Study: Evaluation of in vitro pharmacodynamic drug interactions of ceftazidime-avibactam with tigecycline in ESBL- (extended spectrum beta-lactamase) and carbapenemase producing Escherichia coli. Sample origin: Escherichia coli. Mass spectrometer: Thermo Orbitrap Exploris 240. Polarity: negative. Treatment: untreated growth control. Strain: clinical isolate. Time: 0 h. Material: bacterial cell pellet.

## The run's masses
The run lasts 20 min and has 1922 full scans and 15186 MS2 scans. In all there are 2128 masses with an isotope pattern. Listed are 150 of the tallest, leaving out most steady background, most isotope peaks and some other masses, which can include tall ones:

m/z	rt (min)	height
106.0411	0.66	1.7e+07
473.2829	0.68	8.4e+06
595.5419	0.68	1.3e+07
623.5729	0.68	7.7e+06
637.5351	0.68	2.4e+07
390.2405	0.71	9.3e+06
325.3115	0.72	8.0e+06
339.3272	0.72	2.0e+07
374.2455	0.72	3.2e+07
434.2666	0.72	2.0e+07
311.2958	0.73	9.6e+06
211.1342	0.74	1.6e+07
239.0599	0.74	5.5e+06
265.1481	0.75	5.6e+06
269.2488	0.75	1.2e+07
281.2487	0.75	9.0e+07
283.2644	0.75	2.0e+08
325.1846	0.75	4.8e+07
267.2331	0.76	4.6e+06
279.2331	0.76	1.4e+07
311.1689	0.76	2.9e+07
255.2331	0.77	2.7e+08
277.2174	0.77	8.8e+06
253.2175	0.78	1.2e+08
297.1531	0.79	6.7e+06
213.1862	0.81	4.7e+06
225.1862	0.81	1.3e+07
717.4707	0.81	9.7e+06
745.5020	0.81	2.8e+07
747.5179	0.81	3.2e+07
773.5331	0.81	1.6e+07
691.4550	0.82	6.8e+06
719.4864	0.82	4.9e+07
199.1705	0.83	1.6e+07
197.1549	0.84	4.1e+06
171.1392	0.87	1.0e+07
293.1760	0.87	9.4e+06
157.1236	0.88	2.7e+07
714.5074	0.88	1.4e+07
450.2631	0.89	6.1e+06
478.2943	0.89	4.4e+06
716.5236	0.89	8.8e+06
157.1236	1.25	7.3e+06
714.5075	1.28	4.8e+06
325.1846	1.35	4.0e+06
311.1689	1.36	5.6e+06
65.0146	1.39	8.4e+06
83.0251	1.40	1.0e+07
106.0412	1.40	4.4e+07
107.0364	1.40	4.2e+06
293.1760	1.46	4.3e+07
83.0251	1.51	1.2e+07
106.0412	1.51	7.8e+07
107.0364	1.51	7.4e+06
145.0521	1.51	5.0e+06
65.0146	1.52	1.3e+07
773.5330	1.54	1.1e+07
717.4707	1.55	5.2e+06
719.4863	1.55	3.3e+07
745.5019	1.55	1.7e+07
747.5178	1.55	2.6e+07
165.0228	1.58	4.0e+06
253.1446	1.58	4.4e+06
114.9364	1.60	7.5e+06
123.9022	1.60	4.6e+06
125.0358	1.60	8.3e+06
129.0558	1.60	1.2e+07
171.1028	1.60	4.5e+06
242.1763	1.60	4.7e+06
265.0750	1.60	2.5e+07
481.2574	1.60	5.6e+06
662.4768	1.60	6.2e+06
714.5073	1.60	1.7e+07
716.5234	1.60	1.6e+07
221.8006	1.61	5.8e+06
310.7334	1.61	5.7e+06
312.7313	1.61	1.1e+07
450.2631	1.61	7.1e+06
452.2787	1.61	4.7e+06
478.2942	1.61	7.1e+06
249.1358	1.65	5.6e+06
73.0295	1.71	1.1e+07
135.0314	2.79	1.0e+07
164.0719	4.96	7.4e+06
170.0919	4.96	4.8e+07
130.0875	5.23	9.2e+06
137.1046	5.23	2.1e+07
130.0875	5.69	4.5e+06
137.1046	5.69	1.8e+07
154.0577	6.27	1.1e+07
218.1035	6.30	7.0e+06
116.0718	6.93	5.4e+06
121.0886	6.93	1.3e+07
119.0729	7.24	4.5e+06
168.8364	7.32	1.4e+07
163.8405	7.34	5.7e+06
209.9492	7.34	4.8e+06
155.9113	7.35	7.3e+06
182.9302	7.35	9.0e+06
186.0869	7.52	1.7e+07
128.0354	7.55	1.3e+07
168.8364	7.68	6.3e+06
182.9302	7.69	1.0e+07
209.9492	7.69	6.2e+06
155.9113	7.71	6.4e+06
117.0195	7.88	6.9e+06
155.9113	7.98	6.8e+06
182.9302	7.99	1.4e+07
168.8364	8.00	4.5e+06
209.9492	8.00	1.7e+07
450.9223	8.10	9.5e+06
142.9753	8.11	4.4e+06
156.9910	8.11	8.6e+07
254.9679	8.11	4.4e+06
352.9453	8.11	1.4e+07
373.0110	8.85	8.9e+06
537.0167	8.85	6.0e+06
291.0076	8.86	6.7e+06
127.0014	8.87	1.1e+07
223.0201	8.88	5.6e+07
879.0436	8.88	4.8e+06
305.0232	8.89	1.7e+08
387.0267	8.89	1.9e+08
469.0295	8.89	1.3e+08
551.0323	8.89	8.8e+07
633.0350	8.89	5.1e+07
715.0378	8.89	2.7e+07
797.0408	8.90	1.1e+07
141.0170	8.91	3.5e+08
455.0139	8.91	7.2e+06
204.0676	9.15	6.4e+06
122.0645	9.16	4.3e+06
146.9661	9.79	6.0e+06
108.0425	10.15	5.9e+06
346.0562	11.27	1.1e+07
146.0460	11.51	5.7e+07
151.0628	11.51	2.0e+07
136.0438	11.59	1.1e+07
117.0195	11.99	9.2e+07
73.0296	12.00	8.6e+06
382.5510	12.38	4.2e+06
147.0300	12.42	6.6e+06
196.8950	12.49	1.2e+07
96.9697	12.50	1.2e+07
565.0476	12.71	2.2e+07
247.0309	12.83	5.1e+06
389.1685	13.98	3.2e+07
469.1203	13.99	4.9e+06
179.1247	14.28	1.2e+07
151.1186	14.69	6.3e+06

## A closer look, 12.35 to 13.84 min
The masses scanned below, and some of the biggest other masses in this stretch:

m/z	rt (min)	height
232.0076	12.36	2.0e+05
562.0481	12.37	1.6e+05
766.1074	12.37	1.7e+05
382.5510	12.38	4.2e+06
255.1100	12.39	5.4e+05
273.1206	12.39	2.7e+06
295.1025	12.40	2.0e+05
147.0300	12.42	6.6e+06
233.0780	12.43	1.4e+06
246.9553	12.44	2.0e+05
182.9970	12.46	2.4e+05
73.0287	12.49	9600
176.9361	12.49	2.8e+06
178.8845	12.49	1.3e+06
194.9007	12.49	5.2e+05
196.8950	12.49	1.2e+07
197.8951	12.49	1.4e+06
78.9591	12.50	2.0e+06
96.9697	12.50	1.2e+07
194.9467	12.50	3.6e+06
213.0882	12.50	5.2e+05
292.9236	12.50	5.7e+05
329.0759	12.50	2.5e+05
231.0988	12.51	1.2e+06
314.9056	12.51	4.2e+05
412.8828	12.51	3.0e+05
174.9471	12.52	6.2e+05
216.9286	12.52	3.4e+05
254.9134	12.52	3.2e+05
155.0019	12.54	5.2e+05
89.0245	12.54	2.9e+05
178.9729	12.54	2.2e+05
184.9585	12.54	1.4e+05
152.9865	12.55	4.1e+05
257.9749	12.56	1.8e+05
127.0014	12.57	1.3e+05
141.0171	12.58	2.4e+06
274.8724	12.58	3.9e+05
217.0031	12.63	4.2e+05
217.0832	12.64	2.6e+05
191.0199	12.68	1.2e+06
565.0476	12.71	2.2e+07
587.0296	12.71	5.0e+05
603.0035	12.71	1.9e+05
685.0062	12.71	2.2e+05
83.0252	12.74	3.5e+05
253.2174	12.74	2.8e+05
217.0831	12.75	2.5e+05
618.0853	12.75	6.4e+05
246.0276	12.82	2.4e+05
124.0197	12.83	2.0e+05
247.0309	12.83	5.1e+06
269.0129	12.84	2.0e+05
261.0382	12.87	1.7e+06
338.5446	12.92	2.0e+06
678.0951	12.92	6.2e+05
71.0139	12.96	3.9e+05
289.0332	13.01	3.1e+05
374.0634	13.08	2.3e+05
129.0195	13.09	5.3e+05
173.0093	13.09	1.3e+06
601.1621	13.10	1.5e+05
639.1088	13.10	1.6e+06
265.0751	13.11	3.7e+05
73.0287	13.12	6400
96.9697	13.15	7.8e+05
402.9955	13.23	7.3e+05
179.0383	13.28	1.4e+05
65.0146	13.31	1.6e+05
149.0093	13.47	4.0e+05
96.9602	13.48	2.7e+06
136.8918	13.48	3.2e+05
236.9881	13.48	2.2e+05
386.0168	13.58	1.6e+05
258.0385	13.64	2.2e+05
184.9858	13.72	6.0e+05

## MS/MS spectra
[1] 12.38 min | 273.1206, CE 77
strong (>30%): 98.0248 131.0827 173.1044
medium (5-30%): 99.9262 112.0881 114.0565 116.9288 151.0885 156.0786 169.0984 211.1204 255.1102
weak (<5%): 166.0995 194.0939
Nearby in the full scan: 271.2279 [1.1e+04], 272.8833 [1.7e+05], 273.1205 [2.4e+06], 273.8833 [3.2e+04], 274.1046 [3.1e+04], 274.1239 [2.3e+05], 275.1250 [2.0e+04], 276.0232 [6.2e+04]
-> C10H17N4O5-; most likely C10H18N4O5 as [M-H]-. No structure assigned. (p = 0.98). Likely class: Carboxylic acids and derivatives.
Structure candidates for C10H18N4O5 [M-H]-, most likely first:
  5-carbamimidamido-2-(3-carboxypropanoylamino)pentanoic acid, NC(N)=NCCCC(NC(=O)CCC(=O)O)C(=O)O: 0.36
  something else: 0.64
Peak assignments:
  255.1102 C10H15N4O4-
  211.1204 C9H15N4O2-
  173.1044 C6H13N4O2-
  169.0984 C8H13N2O2-
  156.0786 C6H10N3O2-
  151.0885 C8H11N2O-
  131.0827 C5H11N2O2-
  114.0565 C5H8NO2-
  112.0881 C5H10N3-
  98.0248 C4H4NO2-

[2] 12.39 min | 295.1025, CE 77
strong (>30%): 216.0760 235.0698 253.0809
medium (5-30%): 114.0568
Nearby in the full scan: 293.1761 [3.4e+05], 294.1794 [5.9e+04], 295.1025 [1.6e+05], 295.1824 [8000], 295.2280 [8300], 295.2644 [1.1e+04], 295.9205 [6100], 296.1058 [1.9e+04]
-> Comes out with scan 1, and the two masses fit one molecule, C10H18N4O5, as [M-H]- there and [M+Na-2H]- here. So this ion is probably C10H16N4NaO5-.
Peak assignments:
  253.0809 C9H14N2NaO5-
  235.0698 C9H12N2NaO4-
  216.0760 C9H11N3NaO2-
  114.0568 C5H8NO2-

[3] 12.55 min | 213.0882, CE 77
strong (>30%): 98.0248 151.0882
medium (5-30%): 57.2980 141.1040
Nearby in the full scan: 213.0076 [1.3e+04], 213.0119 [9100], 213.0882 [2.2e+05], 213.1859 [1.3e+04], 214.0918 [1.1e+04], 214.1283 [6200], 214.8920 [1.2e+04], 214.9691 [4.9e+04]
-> C9H13N2O4-; most likely C9H14N2O4 as [M-H]-. No structure assigned. (p = 0.92).
Structure candidates for C9H14N2O4 [M-H]-, most likely first:
  5-amino-2-(2,5-dioxopyrrolidin-1-yl)pentanoic acid, NCCCC(C(=O)O)N1C(=O)CCC1=O: 0.29
  4-oxo-4-[(2-oxopiperidin-3-yl)amino]butanoic acid, O=C(O)CCC(=O)NC1CCCNC1=O: 0.16
  5-amino-2-[[(E)-4-oxobut-2-enoyl]amino]pentanoic acid, NCCCC(NC(=O)C=CC=O)C(=O)O: 0.05
  something else: 0.50
Peak assignments:
  151.0882 C8H11N2O-
  141.1040 C7H13N2O-
  98.0248 C4H4NO2-

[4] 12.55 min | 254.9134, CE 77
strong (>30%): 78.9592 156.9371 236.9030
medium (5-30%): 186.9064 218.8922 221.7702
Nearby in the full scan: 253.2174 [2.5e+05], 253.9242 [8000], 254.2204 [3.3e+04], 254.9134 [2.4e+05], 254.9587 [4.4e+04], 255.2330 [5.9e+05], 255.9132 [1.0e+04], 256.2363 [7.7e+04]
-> Reads as inorganic or metal-containing ion. (p = 0.80) The spectrum may be mixed.

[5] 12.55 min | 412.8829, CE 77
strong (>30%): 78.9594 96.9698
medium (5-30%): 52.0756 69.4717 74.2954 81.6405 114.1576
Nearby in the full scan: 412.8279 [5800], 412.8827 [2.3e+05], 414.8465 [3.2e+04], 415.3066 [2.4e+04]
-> Reads as inorganic or metal-containing ion. A better scan would help confirm this. (p = 0.78)

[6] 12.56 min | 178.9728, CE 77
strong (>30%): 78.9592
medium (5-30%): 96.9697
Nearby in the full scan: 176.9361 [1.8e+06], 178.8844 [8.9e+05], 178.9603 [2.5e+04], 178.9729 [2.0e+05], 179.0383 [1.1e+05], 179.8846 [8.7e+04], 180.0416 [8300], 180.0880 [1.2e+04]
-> Ion formula probably C2H5NaO6P-. This ion alone may not settle the call. (p = 0.69) The spectrum may be mixed.
Peak assignments:
  96.9697 H2O4P-
  78.9592 O3P-

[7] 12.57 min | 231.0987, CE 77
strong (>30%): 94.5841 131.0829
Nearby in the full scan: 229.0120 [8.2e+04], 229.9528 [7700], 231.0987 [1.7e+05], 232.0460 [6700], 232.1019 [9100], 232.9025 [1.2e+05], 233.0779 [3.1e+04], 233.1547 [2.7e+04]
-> [M-H]- of C9H16N2O5; best candidate, uncertain: N2-Succinyl-ornithine, NCCCC(NC(=O)CCC(=O)O)C(=O)O. A better scan would help confirm this. (p = 0.64).
Structure candidates for C9H16N2O5 [M-H]-, most likely first:
  N2-Succinyl-ornithine, NCCCC(NC(=O)CCC(=O)O)C(=O)O: 0.64
  something else: 0.36
Peak assignments:
  131.0829 C5H11N2O2-

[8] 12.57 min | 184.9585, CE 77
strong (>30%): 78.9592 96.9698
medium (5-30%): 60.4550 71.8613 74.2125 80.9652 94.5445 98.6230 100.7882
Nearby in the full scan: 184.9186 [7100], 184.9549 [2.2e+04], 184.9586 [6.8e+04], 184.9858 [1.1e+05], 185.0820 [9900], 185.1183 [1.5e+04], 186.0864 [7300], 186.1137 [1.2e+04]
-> Ion formula probably C3H5O5S2-. Some main peaks are unassigned, so the spectrum may be mixed. The spectrum may be mixed.

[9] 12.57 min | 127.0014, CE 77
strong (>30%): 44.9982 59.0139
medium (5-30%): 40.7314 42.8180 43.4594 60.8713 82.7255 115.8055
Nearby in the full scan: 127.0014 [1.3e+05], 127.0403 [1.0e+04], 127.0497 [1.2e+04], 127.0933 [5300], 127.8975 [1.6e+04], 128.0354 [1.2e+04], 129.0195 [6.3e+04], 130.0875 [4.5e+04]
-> Reads as salt cluster ion (C3H4O4Na-). (p = 0.97)

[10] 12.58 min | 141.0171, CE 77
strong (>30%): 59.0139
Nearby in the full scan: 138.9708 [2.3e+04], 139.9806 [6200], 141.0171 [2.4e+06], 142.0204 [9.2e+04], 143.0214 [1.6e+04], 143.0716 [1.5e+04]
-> Ion formula probably C4H6NaO4-. This ion alone may not settle the call. (p = 0.78).
Peak assignments:
  59.0139 C2H3O2-

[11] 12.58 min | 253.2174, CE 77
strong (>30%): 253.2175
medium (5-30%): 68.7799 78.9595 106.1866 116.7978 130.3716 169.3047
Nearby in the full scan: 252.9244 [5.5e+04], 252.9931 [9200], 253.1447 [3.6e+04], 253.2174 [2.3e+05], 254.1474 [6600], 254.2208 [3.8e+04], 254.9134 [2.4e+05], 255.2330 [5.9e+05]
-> Ion formula C16H29O2-; adduct and structure open. A better scan would help confirm this.

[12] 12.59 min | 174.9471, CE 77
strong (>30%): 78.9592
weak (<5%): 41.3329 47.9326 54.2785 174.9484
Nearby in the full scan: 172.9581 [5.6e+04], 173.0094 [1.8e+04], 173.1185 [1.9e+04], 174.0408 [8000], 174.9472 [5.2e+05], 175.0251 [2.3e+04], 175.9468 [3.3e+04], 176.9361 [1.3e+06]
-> Ion formula probably CH4O6PS-. A better scan would help confirm this. (p = 0.70).
Peak assignments:
  174.9484 CH4O6PS- precursor
  78.9592 O3P-

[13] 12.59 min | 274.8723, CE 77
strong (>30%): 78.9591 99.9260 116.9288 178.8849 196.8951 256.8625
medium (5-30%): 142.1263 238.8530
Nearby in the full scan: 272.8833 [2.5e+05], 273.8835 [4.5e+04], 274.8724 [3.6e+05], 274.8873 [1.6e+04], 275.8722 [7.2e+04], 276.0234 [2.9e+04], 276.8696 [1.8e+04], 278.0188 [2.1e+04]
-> Reads as inorganic or metal-containing ion. (p = 0.80)

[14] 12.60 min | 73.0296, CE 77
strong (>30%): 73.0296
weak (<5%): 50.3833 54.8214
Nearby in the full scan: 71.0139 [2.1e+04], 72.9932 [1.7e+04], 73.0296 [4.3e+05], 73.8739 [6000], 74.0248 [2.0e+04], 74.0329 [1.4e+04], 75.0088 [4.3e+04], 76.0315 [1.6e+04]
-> Ion formula C3H5O2-; adduct and structure open. A better scan would help confirm this.

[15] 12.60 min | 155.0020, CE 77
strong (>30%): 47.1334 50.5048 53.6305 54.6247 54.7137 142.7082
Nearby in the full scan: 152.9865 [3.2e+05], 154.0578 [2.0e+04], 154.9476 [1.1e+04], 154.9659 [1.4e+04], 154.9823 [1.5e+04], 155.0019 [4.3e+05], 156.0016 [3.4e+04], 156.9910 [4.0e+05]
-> Ion formula probably C3H7O5S-. A better scan would help confirm this. Some main peaks are unassigned, so the spectrum may be mixed.

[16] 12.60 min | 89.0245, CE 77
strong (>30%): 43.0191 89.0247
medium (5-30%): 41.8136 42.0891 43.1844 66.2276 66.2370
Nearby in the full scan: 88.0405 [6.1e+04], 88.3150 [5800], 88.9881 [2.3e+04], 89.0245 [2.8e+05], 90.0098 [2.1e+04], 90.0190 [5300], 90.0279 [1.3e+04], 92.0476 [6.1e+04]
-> Ion formula C3H5O3-; adduct and structure open. A better scan would help confirm this.

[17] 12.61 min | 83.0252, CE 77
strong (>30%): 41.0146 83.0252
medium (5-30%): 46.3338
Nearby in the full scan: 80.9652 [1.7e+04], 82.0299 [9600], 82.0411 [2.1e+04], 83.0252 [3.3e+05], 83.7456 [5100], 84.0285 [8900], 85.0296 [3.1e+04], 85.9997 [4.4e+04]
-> Ion formula C3H3N2O-; adduct and structure open. A better scan would help confirm this. (p = 0.98).
Structure candidates for C3H4N2O [M-H]-, most likely first:
  1,3-Dihydroimidazol-2-one, O=c1[nH]cc[nH]1: 0.26
  Cyanoacetamide, N#CCC(N)=O: 0.04
  4H-1,3-oxazol-5-imine, N=C1CN=CO1: 0.04
  something else: 0.66

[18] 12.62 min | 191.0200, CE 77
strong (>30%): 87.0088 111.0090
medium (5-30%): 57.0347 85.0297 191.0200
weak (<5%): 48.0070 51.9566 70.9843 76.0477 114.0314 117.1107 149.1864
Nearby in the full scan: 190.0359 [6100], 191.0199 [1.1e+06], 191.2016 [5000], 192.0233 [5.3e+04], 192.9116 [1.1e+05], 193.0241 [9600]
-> [M-H]- of C6H8O7; best candidate, uncertain: Citric acid, O=C(O)CC(O)(CC(=O)O)C(=O)O. (p = 0.51). Likely class: Carboxylic acids and derivatives.
Structure candidates for C6H8O7 [M-H]-, most likely first:
  Citric acid, O=C(O)CC(O)(CC(=O)O)C(=O)O: 0.51
  something else: 0.49
Peak assignments:
  191.0200 C6H7O7- precursor
  111.0090 C5H3O3-
  87.0088 C3H3O3-
  85.0297 C4H5O2-
  57.0347 C3H5O-

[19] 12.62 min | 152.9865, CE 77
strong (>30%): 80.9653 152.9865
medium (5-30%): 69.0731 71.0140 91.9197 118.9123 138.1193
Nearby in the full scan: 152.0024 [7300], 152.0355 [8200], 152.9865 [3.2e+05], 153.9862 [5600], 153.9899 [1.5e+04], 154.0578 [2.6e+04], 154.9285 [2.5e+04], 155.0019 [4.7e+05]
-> C3H5O5S-; most likely C3H6O5S as [M-H]-. No structure assigned. (p = 0.88).
Structure candidates for C3H6O5S [M-H]-, most likely first:
  3-Sulfopropanoic acid, O=C(O)CCS(=O)(=O)O: 0.24
  1,1-dihydroxyprop-2-ene-1-sulfonic acid, C=CC(O)(O)S(=O)(=O)O: 0.06
  1-hydroxy-2-oxopropane-1-sulfonic acid, CC(=O)C(O)S(=O)(=O)O: 0.04
  something else: 0.66
Peak assignments:
  152.9865 C3H5O5S- precursor
  80.9653 HO3S-
  71.0140 C3H3O2-

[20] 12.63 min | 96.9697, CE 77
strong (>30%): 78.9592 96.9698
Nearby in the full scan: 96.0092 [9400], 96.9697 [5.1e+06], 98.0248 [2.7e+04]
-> Ion formula CH2ClO3-; adduct and structure open. A better scan would help confirm this. (p = 0.91).
Structure candidates for CH3ClO3 [M-H]-, most likely first:
  chloromethanetriol, OC(O)(O)Cl: 0.30
  chloro(trioxidanyl)methane, OOOCCl: 0.04
  something else: 0.66
Peak assignments:
  96.9698 CH2ClO3- precursor
  78.9592 CClO2-

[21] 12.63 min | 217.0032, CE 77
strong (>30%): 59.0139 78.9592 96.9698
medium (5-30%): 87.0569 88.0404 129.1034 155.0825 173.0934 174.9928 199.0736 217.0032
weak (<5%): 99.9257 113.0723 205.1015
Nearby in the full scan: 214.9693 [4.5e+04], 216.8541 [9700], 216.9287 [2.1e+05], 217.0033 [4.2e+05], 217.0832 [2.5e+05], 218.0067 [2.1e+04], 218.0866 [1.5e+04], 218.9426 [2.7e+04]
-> Reads as inorganic or metal-containing ion. A better scan would help confirm this. (p = 0.78) The spectrum may be mixed.

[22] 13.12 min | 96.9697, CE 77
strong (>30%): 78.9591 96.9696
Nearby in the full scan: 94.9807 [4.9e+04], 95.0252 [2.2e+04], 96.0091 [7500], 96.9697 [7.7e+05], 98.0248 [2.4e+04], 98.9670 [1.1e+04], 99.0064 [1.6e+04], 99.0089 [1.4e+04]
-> Ion formula CH2ClO3-; adduct and structure open. A better scan would help confirm this. (p = 0.92).
Structure candidates for CH3ClO3 [M-H]-, most likely first:
  chloromethanetriol, OC(O)(O)Cl: 0.22
  something else: 0.78
Peak assignments:
  96.9696 CH2ClO3- precursor
  78.9591 CClO2-

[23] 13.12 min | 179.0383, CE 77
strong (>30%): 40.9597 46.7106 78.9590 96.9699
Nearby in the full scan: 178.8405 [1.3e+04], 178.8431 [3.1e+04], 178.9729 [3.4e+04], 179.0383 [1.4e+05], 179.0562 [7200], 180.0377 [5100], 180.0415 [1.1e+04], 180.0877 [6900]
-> Reads as inorganic or metal-containing ion. (p = 0.80)

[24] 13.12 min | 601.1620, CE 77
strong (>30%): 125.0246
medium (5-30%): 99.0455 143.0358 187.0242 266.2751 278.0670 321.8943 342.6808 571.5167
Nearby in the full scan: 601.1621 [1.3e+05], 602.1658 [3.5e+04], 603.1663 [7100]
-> C22H33O19-; most likely C22H34O19 as [M-H]-. No structure assigned. (p = 0.84).
Structure candidates for C22H34O19 [M-H]-, most likely first:
  Ribocitrin, O=C(O)CCC(CC(=O)O)(OC1OC(CO)C(OC2OC(CO)C(O)C2OC2OC(CO)C(O)C2O)C1O)C(=O)O: 0.51
  O=C(O)CCC(CC(=O)O)(OC1OC(CO)C(OC2OC(CO)C(O)C2O)C1OC1OC(CO)C(O)C1O)C(=O)O: 0.12
  something else: 0.37
Peak assignments:
  187.0242 C7H7O6-
  143.0358 C6H7O4-
  125.0246 C6H5O3-
  99.0455 C5H7O2-

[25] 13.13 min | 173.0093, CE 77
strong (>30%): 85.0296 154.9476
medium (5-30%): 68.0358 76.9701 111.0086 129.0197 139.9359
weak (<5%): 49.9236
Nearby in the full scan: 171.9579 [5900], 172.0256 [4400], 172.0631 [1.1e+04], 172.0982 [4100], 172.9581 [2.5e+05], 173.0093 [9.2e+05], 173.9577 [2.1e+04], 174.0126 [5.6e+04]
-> Ion formula C6H5O6-; adduct and structure open. Some main peaks are unassigned, so the spectrum may be mixed.

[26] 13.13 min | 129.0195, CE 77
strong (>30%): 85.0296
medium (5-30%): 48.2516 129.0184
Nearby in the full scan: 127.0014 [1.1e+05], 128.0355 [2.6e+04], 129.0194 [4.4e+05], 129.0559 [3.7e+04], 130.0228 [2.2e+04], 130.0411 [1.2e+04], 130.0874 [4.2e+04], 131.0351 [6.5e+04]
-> Appears at about the same time as scan 25, whose fragments include this mass, so it may be a piece broken off in the ion source. Going by this scan only: C5H5O4-; most likely C5H6O4 as [M-H]-. No structure assigned. A better scan would help confirm this. (p = 0.92).
Structure candidates for C5H6O4 [M-H]-, most likely first:
  Monomethyl fumarate, COC(=O)C=CC(=O)O: 0.27
  Citraconic acid, CC(=CC(=O)O)C(=O)O: 0.08
  O=C1CCC(C(=O)O)O1: 0.03
  2-(4-oxooxetan-2-yl)acetic acid, O=C(O)CC1CC(=O)O1: 0.03
  something else: 0.59
Peak assignments:
  129.0184 C5H5O4- precursor
  85.0296 C4H5O2-

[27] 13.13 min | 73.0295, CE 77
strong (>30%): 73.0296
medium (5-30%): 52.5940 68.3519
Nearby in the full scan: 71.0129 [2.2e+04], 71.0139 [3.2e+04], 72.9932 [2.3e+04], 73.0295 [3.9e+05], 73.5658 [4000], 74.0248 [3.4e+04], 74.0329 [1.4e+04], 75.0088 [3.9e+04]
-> Ion formula C3H5O2-; adduct and structure open. A better scan would help confirm this.

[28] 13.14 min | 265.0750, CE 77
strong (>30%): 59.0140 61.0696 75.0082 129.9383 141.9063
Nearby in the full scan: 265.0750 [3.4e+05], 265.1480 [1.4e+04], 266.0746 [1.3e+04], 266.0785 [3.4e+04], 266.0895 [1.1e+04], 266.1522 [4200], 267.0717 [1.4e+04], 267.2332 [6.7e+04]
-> Ion formula probably C10H17O6S-. A better scan would help confirm this. Some main peaks are unassigned, so the spectrum may be mixed.

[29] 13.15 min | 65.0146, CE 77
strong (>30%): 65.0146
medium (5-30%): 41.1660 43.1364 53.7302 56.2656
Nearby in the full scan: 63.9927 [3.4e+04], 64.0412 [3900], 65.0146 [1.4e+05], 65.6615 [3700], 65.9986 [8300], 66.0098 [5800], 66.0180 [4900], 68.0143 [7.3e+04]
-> Ion formula probably C3HN2-. A better scan would help confirm this.

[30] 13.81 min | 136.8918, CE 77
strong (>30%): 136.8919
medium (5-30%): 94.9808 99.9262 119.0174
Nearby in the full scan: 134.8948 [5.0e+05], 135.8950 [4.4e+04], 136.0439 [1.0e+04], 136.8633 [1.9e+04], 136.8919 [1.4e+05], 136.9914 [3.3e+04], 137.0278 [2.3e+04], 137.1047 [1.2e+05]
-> Reads as inorganic or metal-containing ion. A better scan would help confirm this. (p = 0.78) The spectrum may be mixed.

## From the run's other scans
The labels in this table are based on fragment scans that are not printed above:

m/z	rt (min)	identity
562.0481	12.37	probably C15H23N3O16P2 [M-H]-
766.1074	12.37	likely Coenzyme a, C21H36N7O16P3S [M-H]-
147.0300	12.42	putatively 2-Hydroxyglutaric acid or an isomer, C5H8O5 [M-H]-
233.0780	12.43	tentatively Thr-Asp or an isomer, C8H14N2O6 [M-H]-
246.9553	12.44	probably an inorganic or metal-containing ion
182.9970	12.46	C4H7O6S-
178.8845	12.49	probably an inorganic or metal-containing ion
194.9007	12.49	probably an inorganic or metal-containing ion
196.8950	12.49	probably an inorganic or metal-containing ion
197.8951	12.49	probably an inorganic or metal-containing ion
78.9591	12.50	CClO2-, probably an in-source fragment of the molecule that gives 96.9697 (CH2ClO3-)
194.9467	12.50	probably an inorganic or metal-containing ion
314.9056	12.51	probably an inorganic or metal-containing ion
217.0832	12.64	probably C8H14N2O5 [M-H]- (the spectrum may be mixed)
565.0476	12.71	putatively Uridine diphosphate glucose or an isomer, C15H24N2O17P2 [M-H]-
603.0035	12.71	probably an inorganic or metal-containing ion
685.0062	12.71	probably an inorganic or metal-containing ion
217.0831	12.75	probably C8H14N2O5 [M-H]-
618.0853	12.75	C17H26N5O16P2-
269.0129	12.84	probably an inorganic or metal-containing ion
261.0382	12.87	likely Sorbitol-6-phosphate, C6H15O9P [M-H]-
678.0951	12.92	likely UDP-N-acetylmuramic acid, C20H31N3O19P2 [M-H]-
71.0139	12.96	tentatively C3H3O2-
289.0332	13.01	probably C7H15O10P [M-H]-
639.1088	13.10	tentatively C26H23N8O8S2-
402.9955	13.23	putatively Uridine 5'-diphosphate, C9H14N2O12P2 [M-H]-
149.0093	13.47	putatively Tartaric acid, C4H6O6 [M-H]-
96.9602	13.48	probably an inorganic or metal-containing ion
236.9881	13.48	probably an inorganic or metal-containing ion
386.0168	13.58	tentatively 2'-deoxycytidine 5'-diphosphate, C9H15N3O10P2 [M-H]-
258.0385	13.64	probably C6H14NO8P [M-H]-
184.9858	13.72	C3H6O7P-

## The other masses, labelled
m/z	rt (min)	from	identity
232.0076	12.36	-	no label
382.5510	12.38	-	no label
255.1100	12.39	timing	probably [M-H-H2O]- of the molecule that gives 273.1206 (C10H18N4O5)
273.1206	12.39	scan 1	probably C10H18N4O5 [M-H]-
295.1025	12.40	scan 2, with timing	probably [M+Na-2H]- of the molecule that gives 273.1206 (C10H18N4O5)
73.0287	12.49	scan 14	probably C3H5O2-
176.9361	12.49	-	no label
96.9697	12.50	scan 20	probably CH2ClO3-
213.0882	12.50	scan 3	probably C9H14N2O4 [M-H]-
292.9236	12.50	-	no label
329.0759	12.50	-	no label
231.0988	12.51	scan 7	tentatively N2-Succinyl-ornithine, C9H16N2O5 [M-H]-
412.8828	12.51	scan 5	probably an inorganic or metal-containing ion
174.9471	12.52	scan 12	tentatively CH4O6PS-
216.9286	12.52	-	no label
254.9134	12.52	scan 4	probably an inorganic or metal-containing ion
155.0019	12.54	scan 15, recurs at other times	tentatively C3H7O5S- (the spectrum may be mixed) (perhaps background, or a peak's tail)
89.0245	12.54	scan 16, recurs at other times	probably C3H5O3- (perhaps background, or a peak's tail)
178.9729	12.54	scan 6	tentatively C2H5NaO6P- (the spectrum may be mixed)
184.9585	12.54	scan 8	tentatively C3H5O5S2- (the spectrum may be mixed)
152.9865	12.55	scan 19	probably C3H6O5S [M-H]-
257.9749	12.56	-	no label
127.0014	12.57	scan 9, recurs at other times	probably a salt cluster ion (perhaps background, or a peak's tail)
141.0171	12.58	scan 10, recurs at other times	tentatively C4H6NaO4- (perhaps background, or a peak's tail)
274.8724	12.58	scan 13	probably an inorganic or metal-containing ion
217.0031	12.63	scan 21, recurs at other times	probably an inorganic or metal-containing ion (perhaps background, or a peak's tail)
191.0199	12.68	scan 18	tentatively Citric acid, C6H8O7 [M-H]-
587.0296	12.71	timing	probably [M+Na-2H]- of the molecule that gives 565.0476 (putatively Uridine diphosphate glucose or an isomer)
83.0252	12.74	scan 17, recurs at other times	probably C3H3N2O- (perhaps background, or a peak's tail)
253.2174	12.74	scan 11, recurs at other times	probably C16H29O2- (perhaps background, or a peak's tail)
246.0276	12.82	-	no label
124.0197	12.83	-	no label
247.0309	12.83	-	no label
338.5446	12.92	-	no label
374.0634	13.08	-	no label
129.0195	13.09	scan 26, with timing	C5H5O4-, probably an in-source fragment of the molecule that gives 173.0093 (C6H5O6-)
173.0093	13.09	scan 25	probably C6H5O6- (the spectrum may be mixed)
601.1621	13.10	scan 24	probably C22H34O19 [M-H]-
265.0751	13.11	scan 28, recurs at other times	tentatively C10H17O6S- (the spectrum may be mixed) (perhaps background, or a peak's tail)
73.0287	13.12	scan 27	probably C3H5O2-
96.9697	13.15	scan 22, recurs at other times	probably CH2ClO3- (perhaps background, or a peak's tail)
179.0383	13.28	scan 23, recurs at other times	probably an inorganic or metal-containing ion (perhaps background, or a peak's tail)
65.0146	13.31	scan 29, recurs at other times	tentatively C3HN2- (perhaps background, or a peak's tail)
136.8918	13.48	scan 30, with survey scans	probably an isotope peak of 134.8948

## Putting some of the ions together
- At 12.39 min, 3 masses probably come from one molecule, C10H18N4O5: 273.1206 [M-H]-, 295.1025 [M+Na-2H]- and 255.1100 [M-H-H2O]-.
- At 12.71 min, 2 masses probably come from one molecule, putatively Uridine diphosphate glucose or an isomer (C15H24N2O17P2): 565.0476 [M-H]- and 587.0296 [M+Na-2H]-.